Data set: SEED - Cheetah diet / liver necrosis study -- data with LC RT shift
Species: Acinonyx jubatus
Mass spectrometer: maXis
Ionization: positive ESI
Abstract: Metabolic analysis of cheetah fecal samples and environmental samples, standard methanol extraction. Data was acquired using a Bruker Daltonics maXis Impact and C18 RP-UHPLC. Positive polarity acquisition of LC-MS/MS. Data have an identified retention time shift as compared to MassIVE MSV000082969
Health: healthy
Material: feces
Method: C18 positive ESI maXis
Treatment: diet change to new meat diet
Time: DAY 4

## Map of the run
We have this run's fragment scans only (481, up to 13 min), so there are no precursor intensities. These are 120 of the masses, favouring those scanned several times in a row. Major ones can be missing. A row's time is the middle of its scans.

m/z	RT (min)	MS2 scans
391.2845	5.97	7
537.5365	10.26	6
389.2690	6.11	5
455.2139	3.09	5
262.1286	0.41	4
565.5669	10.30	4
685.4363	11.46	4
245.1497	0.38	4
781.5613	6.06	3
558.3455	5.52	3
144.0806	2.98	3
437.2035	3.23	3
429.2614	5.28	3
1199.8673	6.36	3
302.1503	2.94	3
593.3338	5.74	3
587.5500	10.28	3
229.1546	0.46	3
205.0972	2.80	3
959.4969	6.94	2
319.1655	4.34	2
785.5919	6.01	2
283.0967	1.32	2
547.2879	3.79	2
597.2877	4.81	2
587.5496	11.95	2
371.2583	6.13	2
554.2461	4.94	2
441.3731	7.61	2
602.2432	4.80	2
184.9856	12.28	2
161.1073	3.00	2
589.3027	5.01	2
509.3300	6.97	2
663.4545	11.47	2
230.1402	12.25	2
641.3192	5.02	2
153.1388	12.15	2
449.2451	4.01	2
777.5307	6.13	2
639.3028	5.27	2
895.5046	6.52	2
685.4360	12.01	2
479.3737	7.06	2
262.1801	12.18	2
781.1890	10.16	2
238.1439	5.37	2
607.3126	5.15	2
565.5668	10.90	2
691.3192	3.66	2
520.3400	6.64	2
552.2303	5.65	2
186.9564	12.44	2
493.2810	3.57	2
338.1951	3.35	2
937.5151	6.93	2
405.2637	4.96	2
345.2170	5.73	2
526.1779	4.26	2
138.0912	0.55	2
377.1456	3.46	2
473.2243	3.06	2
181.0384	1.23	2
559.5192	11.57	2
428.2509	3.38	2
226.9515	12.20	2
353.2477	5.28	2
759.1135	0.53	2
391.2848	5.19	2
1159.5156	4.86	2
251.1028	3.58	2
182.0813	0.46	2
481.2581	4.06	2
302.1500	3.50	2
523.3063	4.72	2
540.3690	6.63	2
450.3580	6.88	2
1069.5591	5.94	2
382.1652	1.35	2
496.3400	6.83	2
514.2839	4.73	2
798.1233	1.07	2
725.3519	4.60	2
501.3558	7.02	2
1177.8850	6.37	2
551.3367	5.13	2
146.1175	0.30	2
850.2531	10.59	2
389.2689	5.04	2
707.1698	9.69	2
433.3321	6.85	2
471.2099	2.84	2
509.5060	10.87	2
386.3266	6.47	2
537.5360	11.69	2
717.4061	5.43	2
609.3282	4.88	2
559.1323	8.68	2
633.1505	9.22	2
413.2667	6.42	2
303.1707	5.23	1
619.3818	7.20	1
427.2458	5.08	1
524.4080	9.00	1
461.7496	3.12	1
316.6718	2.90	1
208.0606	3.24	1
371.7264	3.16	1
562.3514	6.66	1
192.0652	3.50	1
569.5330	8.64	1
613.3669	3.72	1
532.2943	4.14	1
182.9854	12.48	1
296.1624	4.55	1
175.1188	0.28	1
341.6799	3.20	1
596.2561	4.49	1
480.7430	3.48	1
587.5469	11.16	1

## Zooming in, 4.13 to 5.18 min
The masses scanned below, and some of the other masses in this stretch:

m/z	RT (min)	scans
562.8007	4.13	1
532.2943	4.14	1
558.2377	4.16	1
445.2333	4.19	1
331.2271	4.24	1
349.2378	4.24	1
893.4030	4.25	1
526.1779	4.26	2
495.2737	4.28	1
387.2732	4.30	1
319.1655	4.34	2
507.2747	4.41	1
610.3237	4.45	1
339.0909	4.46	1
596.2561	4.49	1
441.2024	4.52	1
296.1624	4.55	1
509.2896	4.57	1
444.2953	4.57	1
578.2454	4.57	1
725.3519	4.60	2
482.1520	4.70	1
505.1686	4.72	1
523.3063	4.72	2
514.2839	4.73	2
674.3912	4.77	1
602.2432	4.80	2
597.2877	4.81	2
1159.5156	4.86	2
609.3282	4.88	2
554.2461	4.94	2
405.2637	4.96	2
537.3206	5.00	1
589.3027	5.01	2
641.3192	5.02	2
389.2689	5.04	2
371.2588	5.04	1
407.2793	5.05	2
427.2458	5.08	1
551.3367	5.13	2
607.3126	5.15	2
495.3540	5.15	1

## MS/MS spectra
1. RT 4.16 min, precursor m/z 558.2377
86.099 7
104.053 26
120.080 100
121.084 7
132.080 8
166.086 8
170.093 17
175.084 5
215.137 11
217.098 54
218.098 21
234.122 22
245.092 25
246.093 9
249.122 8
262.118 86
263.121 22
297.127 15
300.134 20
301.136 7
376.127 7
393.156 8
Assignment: [M+H]+ of C27H35N5O6S; probably CSCCC(NC(=O)C(CC(N)=O)NC(=O)C(N)Cc1ccccc1)C(=O)NC(Cc1ccccc1)C(=O)O or a near isomer. Confidence 0.74.
Peak formulas, by exact mass:
393.156 C21H21N4O4+
262.118 C13H16N3O3+
217.098 C12H13N2O2+
170.093 C7H12N3O2+
166.086 C9H12NO2+
132.080 C9H10N+
120.080 C8H10N+
104.053 C4H10NS+

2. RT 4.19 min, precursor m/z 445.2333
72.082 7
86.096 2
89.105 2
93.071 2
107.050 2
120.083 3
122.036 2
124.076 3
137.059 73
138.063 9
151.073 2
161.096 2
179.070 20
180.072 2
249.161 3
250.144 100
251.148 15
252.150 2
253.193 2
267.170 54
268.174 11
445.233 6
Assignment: [M+H]+ of C24H32N2O6; best candidate, uncertain: JBIR-94, COc1cc(CCC(=O)NCCCCNC(=O)CCc2ccc(O)c(OC)c2)ccc1O. Confidence 0.67.
Peak formulas, by exact mass:
445.233 precursor
267.170 C14H23N2O3+
250.144 C14H20NO3+
179.070 C10H11O3+
137.059 C8H9O2+
Chance of each structure for C24H32N2O6 [M+H]+:
JBIR-94, COc1cc(CCC(=O)NCCCCNC(=O)CCc2ccc(O)c(OC)c2)ccc1O: 0.67
something else: 0.33

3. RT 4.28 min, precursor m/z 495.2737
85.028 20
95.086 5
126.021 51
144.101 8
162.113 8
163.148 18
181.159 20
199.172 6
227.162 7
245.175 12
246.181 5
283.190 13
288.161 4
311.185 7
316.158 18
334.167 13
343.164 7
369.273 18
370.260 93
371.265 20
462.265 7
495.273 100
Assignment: Likely formula C22H42N2O8S ([M+H]+, ion C22H43N2O8S+). Confidence 0.86.
Peak formulas, by exact mass:
495.273 precursor
370.260 C20H36NO5+
316.158 C15H26NO4S+
311.185 C17H27O5+
283.190 C16H27O4+
245.175 C13H25O4+
181.159 C12H21O+
163.148 C12H19+
162.113 C7H16NO3+
144.101 C7H14NO2+
95.086 C7H11+
85.028 C4H5O2+
Chance of each structure for C22H42N2O8S [M+H]+:
C[N+](C)(C)CC(CC(=O)[O-])OC(=O)CCCCCCCCCCCC(=O)NCCS(=O)(=O)O (in silico): 0.21
something else: 0.79

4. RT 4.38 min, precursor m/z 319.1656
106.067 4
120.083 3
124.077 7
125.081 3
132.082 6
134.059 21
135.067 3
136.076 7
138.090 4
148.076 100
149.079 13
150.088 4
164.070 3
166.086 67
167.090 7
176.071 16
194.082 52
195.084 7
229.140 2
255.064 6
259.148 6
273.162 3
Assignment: Likely formula C17H22N2O4 ([M+H]+, ion C17H23N2O4+). Confidence 0.88.
Peak formulas, by exact mass:
194.082 C10H12NO3+
176.071 C10H10NO2+
166.086 C9H12NO2+
148.076 C9H10NO+
136.076 C8H10NO+
124.077 C7H10NO+

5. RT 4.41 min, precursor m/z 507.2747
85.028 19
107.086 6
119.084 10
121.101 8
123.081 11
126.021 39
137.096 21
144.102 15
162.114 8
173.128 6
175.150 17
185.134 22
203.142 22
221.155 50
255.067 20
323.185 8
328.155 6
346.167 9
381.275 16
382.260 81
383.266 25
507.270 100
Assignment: Fragments with one fitting formula: 173.128 C8H17N2O2+, 144.102 C7H14NO2+, 137.096 C9H13O+, 121.101 C9H13+, 107.086 C8H11+, 85.028 C4H5O2+. No formula scored well. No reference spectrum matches.

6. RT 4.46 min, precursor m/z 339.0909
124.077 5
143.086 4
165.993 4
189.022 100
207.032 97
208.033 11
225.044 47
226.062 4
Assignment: Likely siloxane background ion. Confidence 0.95.

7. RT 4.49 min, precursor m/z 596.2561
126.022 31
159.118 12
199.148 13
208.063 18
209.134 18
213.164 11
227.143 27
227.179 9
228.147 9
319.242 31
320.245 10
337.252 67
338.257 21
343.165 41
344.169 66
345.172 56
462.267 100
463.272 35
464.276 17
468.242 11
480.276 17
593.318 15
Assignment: The ion is C26H46NO10S2+. Confidence 0.98.
Peak formulas, by exact mass:
468.242 C24H38NO6S+
337.252 C24H33O+
319.242 C24H31+
227.179 C17H23+
227.143 C16H19O+
213.164 C16H21+
209.134 C16H17+
208.063 C7H14NO4S+
199.148 C15H19+
159.118 C12H15+
126.022 C2H8NO3S+

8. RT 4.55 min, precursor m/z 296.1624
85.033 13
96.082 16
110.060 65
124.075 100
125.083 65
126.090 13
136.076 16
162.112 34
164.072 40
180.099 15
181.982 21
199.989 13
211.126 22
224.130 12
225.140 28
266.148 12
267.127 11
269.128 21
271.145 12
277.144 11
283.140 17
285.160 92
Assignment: Fragments with one fitting formula: 136.076 C8H10NO+, 110.060 C6H8NO+. No formula scored well. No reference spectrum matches.

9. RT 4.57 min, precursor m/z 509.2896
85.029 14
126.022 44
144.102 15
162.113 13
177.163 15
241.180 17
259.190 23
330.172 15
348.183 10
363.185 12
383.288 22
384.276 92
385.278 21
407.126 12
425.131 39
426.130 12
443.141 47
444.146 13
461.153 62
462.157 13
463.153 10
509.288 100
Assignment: Likely formula C23H44N2O8S ([M+H]+, ion C23H45N2O8S+). A better scan would help confirm this. Confidence 0.86.
Peak formulas, by exact mass:
509.288 precursor
384.276 C21H38NO5+
363.185 C17H31O6S+
348.183 C16H30NO5S+
330.172 C16H28NO4S+
259.190 C14H27O4+
241.180 C14H25O3+
177.163 C13H21+
162.113 C7H16NO3+
144.102 C7H14NO2+
126.022 C2H8NO3S+
85.029 C4H5O2+
Chance of each structure for C23H44N2O8S [M+H]+:
C[N+](C)(C)CC(CC(=O)[O-])OC(=O)CCCCCCCCCCCCC(=O)NCCS(=O)(=O)O (in silico): 0.18
something else: 0.82

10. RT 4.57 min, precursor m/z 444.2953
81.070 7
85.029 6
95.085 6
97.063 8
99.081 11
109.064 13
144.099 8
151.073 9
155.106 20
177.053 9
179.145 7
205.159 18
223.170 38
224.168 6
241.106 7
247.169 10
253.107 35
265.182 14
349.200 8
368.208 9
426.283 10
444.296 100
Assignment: Tentative composition C23H42NO7+. A better scan would help confirm this.

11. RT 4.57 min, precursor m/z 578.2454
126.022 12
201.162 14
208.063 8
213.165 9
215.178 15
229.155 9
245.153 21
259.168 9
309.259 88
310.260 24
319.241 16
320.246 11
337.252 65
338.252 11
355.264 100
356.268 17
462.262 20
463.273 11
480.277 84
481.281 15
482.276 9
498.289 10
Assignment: Likely formula C26H43NO9S2 ([M+H]+, ion C26H44NO9S2+). Confidence 0.89. Likely class: Steroids and steroid derivatives.
Peak formulas, by exact mass:
498.289 C26H44NO6S+
482.276 C25H40NO8+
480.277 C26H42NO5S+
463.273 C23H43O7S+
462.262 C26H38O7+•
355.264 C24H35O2+
338.252 C20H36NOS+
337.252 C24H33O+
245.153 C16H21O2+
213.165 C16H21+
126.022 C2H8NO3S+
Chance of each structure for C26H43NO9S2 [M+H]+:
CC(CCC(=O)NCCS(=O)(=O)O)C1CCC2C3CCC4CC(OS(=O)(=O)O)CCC4(C)C3CC(=O)C12C (in silico): 0.15
something else: 0.85

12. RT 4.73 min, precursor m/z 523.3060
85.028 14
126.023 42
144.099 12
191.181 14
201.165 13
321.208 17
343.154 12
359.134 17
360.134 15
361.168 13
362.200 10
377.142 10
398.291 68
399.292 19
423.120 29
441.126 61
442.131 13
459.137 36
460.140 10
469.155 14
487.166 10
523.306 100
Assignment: Tentative composition C24H47N2O8S+. A better scan would help confirm this.

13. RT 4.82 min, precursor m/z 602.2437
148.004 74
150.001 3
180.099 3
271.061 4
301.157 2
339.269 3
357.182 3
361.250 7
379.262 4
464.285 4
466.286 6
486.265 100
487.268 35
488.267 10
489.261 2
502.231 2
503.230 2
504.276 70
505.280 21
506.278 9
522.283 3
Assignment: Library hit: CC(CCC(=O)NCCS(=O)(=O)O)C1CCC2C3CCC4CC(OS(=O)(=O)O)CCC4(C)C3CC(O)C12C; C26H45NO9S2; [M+Na]+. Alternative with the same formula: CC(CCC(=O)NCCS(=O)(=O)O)C1CCC2C3C(O)CC4CC(OS(=O)(=O)O)CCC4(C)C3CCC12C.
Peak formulas, by exact mass:
504.276 C26H43NNaO5S+
486.265 C25H42O7S+•
148.004 C2H7NNaO3S+

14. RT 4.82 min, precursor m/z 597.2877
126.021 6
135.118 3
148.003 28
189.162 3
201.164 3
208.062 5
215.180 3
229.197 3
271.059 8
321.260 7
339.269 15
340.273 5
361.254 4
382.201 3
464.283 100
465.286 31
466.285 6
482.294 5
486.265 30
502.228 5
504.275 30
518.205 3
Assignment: Comes out with scan 13, and the two masses fit one molecule, C26H45NO9S2, as [M+Na]+ there and [M+NH4]+ here. So this ion is probably C26H49N2O9S2+.

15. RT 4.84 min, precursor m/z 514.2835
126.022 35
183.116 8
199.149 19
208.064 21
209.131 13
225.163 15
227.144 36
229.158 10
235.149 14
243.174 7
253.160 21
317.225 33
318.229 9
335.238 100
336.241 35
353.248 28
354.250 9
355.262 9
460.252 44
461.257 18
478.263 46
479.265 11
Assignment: [M+H]+ of C26H43NO7S; best candidate, uncertain: 7-oxo-taurodeoxycholate, CC(CCC(=O)NCCS(=O)(=O)O)C1CCC2C3C(=O)CC4CC(O)CCC4(C)C3CC(O)C12C. Confidence 0.52.
Peak formulas, by exact mass:
478.263 C26H40NO5S+
460.252 C26H38NO4S+
353.248 C24H33O2+
335.238 C24H31O+
317.225 C24H29+
253.160 C18H21O+
243.174 C17H23O+
235.149 C18H19+
229.158 C16H21O+
208.064 C7H14NO4S+
199.149 C15H19+
126.022 C2H8NO3S+
Chance of each structure for C26H43NO7S [M+H]+:
7-oxo-taurodeoxycholate, CC(CCC(=O)NCCS(=O)(=O)O)C1CCC2C3C(=O)CC4CC(O)CCC4(C)C3CC(O)C12C: 0.52
something else: 0.48

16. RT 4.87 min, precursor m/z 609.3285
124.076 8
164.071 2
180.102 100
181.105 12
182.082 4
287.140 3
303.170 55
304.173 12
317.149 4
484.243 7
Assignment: Likely formula C33H44N4O7 ([M+H]+, ion C33H45N4O7+). Confidence 0.87. Likely class: Tetrapyrroles and derivatives.
Peak formulas, by exact mass:
484.243 C26H34N3O6+
303.170 C17H23N2O3+
182.082 C9H12NO3+
180.102 C10H14NO2+
124.076 C7H10NO+

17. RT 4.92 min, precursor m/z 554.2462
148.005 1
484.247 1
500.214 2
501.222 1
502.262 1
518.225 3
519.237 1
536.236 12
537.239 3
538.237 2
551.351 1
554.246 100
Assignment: Mass differences fit H2O to 536.236, 2 H2O to 518.225, 3 H2O to 500.214. No formula scored well. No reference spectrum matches.

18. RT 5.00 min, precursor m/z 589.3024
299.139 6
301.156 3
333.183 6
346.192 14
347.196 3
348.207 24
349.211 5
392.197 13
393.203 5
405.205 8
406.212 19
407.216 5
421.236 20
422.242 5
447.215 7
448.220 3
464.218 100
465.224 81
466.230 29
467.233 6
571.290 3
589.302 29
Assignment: Likely formula C33H40N4O6 ([M+H]+, ion C33H41N4O6+). Confidence 0.87. Likely class: Tetrapyrroles and derivatives.
Peak formulas, by exact mass:
589.302 precursor
464.218 C26H30N3O5+
422.242 C25H32N3O3+
406.212 C24H28N3O3+
392.197 C23H26N3O3+
348.207 C22H26N3O+
346.192 C22H24N3O+
299.139 C17H19N2O3+
Chance of each structure for C33H40N4O6 [M+H]+:
CC=C1C(=CC2=NC(=Cc3[nH]c(CC4NC(=O)C(CC)=C4C)c(C)c3CCC(=O)O)C(CCC(=O)O)=C2C)NC(=O)C1C (in silico): 0.13
something else: 0.87

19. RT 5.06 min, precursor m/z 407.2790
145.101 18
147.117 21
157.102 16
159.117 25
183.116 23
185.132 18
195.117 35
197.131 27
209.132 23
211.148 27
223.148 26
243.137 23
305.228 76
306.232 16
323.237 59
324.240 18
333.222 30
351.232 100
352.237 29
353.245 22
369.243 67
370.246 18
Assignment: The ion is C24H39O5+.

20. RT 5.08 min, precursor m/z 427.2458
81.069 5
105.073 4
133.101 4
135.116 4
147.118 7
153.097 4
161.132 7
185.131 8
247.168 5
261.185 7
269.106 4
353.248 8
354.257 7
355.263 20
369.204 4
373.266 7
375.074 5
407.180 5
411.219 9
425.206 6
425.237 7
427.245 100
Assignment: Tentative composition C24H36NaO5+. Confidence 0.69.
Peak formulas, by exact mass:
369.204 C21H30NaO4+
353.248 C24H33O2+
261.185 C17H25O2+
247.168 C14H24NaO2+
161.132 C12H17+
133.101 C10H13+
81.069 C6H9+

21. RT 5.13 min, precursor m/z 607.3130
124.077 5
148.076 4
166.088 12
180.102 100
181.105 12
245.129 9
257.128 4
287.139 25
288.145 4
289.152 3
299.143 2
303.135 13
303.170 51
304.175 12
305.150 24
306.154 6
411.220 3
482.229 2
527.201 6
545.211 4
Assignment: Tentative composition C33H43N4O7+. Confidence 0.82.
Peak formulas, by exact mass:
305.150 C16H21N2O4+
303.170 C17H23N2O3+
303.135 C16H19N2O4+
287.139 C16H19N2O3+
245.129 C14H17N2O2+
180.102 C10H14NO2+

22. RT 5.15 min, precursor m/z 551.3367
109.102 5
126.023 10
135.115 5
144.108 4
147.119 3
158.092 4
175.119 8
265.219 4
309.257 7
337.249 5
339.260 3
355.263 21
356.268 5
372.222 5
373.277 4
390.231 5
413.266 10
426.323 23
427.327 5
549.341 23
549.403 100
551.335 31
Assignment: The ion is C26H51N2O8S+. A better scan would help confirm this. Much of the strong signal is not assigned to this ion.

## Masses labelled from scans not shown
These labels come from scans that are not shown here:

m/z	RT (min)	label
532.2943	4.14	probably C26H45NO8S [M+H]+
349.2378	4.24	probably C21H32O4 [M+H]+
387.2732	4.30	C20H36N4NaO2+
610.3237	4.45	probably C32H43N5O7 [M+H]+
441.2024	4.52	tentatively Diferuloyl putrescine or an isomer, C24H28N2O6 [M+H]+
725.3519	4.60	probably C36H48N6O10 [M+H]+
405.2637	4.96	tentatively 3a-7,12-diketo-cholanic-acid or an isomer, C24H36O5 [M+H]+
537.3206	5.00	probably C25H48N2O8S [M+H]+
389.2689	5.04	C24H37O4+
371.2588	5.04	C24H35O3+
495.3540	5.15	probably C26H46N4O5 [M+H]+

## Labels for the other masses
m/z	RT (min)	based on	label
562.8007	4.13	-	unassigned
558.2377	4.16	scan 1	likely CSCCC(NC(=O)C(CC(N)=O)NC(=O)C(N)Cc1ccccc1)C(=O)NC(Cc1ccccc1)C(=O)O or an isomer, C27H35N5O6S [M+H]+
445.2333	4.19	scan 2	tentatively JBIR-94, C24H32N2O6 [M+H]+
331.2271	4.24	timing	probably [M+H-H2O]+ of the molecule that gives 349.2378 (C21H32O4)
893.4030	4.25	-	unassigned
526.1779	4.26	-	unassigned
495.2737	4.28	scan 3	probably C22H42N2O8S [M+H]+
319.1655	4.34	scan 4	probably C17H22N2O4 [M+H]+
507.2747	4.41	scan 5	unassigned
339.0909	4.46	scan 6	probably a siloxane background ion
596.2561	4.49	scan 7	C26H46NO10S2+
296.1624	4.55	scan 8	unassigned
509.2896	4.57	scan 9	probably C23H44N2O8S [M+H]+
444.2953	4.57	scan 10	tentatively C23H42NO7+
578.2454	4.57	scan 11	probably C26H43NO9S2 [M+H]+
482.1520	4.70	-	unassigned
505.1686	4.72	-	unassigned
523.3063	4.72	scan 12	tentatively C24H47N2O8S+
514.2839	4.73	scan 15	tentatively 7-oxo-taurodeoxycholate, C26H43NO7S [M+H]+
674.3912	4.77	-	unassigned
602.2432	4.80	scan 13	putatively CC(CCC(=O)NCCS(=O)(=O)O)C1CCC2C3CCC4CC(OS(=O)(=O)O)CCC4(C)C3CC(O)C12C or an isomer, C26H45NO9S2 [M+Na]+
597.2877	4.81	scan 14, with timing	probably [M+NH4]+ of the molecule that gives 602.2432 (C26H45NO9S2)
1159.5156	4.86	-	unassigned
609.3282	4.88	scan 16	probably C33H44N4O7 [M+H]+
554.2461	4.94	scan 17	unassigned
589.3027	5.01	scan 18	probably C33H40N4O6 [M+H]+
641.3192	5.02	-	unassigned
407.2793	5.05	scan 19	probably C24H39O5+
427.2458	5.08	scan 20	tentatively C24H36NaO5+
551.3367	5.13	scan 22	probably C26H51N2O8S+ (the spectrum may be mixed)
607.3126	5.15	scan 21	tentatively C33H43N4O7+

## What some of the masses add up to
- At 4.24 min, 2 masses probably come from one molecule, C21H32O4: 349.2378 [M+H]+ and 331.2271 [M+H-H2O]+.
- At 4.80 min, 2 masses probably come from one molecule, putatively CC(CCC(=O)NCCS(=O)(=O)O)C1CCC2C3CCC4CC(OS(=O)(=O)O)CCC4(C)C3CC(O)C12C or an isomer (C26H45NO9S2): 602.2432 [M+Na]+ and 597.2877 [M+NH4]+.